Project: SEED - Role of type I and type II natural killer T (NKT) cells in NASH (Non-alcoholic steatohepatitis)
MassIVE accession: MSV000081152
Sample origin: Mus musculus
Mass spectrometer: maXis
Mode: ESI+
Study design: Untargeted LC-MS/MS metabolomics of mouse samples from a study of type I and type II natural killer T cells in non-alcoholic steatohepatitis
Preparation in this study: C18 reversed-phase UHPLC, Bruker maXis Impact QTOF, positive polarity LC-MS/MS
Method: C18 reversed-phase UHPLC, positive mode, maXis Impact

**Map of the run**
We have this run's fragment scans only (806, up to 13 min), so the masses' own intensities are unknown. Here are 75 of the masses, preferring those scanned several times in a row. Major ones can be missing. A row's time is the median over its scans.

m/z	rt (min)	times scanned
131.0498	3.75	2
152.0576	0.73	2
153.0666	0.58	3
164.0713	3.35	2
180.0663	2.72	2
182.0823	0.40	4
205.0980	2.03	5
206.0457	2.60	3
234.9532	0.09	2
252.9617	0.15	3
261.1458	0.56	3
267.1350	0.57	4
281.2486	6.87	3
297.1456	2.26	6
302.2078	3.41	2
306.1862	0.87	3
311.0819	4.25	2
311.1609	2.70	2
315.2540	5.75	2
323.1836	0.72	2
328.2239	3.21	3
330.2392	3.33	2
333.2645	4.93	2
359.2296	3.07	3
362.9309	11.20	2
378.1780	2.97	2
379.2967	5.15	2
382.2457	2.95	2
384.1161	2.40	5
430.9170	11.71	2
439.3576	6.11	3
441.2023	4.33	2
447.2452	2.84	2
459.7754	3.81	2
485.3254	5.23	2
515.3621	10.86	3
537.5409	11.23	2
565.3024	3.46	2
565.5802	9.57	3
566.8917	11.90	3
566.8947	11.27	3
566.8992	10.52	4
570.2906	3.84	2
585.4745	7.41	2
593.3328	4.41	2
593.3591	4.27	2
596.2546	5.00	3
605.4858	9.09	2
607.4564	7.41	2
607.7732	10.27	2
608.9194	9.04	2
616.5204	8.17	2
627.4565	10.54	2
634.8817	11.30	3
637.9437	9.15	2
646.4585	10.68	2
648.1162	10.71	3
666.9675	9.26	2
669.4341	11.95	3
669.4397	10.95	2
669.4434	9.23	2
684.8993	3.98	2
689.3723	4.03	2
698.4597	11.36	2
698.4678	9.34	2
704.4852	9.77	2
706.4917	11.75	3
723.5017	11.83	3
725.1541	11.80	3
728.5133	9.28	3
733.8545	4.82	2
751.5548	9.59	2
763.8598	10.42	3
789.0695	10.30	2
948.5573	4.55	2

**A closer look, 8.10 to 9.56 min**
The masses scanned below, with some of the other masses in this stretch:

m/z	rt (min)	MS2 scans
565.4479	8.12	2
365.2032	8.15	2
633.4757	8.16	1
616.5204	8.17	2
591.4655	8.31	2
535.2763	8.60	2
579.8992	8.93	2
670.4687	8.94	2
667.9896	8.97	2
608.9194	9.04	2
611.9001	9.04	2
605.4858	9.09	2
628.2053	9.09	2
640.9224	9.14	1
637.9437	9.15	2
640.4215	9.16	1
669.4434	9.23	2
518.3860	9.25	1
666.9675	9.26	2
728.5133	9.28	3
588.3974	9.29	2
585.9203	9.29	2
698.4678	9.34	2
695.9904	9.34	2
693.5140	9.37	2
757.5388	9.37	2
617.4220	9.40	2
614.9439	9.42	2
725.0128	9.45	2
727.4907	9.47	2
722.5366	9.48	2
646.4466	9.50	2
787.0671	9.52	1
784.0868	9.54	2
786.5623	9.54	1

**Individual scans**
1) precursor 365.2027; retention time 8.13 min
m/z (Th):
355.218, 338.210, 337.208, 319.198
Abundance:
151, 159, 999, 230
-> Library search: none. Formula: undetermined. Neutral losses: CO to 337.208, CH2O2 to 319.198.

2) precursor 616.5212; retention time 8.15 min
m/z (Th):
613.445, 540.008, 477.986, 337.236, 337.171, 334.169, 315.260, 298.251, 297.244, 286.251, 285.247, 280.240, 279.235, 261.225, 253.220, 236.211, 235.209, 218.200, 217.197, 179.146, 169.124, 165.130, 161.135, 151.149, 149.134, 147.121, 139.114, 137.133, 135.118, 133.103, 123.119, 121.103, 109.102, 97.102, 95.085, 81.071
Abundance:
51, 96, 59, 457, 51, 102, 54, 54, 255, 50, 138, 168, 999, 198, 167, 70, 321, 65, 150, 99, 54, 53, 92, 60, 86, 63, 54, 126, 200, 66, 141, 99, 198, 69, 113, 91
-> Ion formula probably C35H70NO7+.

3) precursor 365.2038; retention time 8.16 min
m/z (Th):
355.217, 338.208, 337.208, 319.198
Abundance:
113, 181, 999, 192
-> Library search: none. Tentative formulas, best first: C14H29N4O7+, score 0.14. Neutral losses: CO to 337.208, CH2O2 to 319.198.

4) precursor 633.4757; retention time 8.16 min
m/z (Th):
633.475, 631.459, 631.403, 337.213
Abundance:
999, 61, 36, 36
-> Ion formula probably C38H65O7+.

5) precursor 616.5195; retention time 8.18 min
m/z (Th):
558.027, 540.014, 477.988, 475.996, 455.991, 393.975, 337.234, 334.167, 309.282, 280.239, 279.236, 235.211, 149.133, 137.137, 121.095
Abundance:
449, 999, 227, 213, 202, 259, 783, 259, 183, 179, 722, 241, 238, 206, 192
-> Ion formula probably C35H70NO7+. This scan alone may not settle the call. Some main peaks are unassigned, so the spectrum may be mixed.

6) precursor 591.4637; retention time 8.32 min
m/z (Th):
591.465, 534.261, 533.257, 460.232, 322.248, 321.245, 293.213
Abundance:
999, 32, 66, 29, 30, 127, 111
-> Ion formula probably C34H64NaO6+.
Assigned peaks: 293.213: C18H29O3+ | 321.245: C20H33O3+ | 591.465: precursor

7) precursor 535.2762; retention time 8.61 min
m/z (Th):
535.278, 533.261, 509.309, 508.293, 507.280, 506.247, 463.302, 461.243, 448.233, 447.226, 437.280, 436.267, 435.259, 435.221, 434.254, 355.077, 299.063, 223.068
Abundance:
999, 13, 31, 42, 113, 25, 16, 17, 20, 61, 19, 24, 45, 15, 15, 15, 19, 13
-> Likely siloxane background ion. This scan alone may not settle the call.

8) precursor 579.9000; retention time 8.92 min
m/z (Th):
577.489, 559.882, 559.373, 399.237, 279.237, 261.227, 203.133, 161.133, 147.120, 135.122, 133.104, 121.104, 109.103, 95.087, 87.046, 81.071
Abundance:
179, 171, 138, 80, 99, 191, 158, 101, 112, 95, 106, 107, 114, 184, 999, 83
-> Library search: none. Formula: undetermined. By mass alone: 161.133 C12H17+, 95.087 C7H11+, 87.046 C4H7O2+, 81.071 C6H9+.

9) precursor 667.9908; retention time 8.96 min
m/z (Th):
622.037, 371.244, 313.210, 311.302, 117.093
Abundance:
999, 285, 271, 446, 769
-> Ion formula probably C25H19BrNO16+. Some main peaks are unassigned, so the spectrum may be mixed.

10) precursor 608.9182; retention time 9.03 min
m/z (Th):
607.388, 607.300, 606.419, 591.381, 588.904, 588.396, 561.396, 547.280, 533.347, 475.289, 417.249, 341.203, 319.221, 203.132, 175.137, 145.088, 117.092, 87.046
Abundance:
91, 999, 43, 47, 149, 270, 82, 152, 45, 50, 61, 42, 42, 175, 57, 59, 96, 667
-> Likely siloxane background ion. This scan alone may not settle the call.

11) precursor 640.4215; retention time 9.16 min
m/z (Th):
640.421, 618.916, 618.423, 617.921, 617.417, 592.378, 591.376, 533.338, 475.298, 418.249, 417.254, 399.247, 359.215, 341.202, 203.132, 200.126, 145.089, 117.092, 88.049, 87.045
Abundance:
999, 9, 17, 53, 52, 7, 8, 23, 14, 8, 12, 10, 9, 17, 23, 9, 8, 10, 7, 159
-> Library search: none. Formula: undetermined. By mass alone: 117.092 C6H13O2+, 87.045 C4H7O2+.

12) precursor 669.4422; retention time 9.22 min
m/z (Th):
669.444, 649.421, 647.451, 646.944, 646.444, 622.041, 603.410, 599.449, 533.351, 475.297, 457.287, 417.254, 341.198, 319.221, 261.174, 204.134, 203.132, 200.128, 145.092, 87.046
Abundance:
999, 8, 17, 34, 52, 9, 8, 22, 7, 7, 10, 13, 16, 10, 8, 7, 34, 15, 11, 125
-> Ion formula probably C40H61O8+. This scan alone may not settle the call.

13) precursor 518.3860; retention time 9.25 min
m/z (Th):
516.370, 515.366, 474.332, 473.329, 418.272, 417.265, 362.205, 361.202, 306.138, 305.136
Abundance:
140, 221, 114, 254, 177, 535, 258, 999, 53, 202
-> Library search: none. Tentative formulas, best first: C31H52NO5+, score 0.58. If C31H52NO5+: assigned product ions: 473.329 C29H45O5+, 417.265 C25H37O5+, 361.202 C21H29O5+. Neutral losses: C2H7N to 473.329.

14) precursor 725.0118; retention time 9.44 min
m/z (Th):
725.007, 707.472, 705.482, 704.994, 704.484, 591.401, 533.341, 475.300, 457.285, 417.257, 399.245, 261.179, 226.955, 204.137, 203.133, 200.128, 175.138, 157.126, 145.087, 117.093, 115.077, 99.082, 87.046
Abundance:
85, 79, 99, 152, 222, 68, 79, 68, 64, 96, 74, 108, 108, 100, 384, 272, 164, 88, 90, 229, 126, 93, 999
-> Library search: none. Formula: undetermined. By mass alone: 145.087 C7H13O3+, 99.082 C6H11O+.

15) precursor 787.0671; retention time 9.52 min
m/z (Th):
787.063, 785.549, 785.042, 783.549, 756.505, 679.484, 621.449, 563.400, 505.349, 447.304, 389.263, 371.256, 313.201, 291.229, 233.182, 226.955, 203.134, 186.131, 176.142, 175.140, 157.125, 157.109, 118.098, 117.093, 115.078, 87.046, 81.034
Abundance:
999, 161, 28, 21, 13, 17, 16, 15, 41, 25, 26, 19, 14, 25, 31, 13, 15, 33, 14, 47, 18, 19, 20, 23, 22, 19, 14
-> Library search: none. Formula: undetermined. By mass alone: 118.098 C4H12N3O+, 81.034 C5H5O+.

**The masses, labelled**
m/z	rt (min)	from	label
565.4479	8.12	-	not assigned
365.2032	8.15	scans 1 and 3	not assigned
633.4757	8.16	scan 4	tentatively C38H65O7+
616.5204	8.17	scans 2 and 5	tentatively C35H70NO7+
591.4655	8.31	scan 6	tentatively C34H64NaO6+
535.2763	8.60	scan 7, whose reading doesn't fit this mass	not assigned
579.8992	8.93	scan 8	not assigned
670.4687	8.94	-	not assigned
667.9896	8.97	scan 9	tentatively C25H19BrNO16+ (the spectrum may be mixed)
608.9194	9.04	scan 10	probably a siloxane background ion
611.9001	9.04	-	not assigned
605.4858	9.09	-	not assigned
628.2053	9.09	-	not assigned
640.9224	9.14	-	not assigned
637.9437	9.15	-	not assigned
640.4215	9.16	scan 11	not assigned
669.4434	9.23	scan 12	tentatively C40H61O8+
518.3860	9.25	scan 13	not assigned
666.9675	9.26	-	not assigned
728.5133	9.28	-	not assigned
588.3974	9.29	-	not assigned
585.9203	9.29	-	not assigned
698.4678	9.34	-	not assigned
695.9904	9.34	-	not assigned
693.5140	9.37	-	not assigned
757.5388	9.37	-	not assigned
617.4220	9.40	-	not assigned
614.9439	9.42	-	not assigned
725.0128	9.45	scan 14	not assigned
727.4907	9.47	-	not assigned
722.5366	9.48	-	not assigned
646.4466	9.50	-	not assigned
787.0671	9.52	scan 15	not assigned
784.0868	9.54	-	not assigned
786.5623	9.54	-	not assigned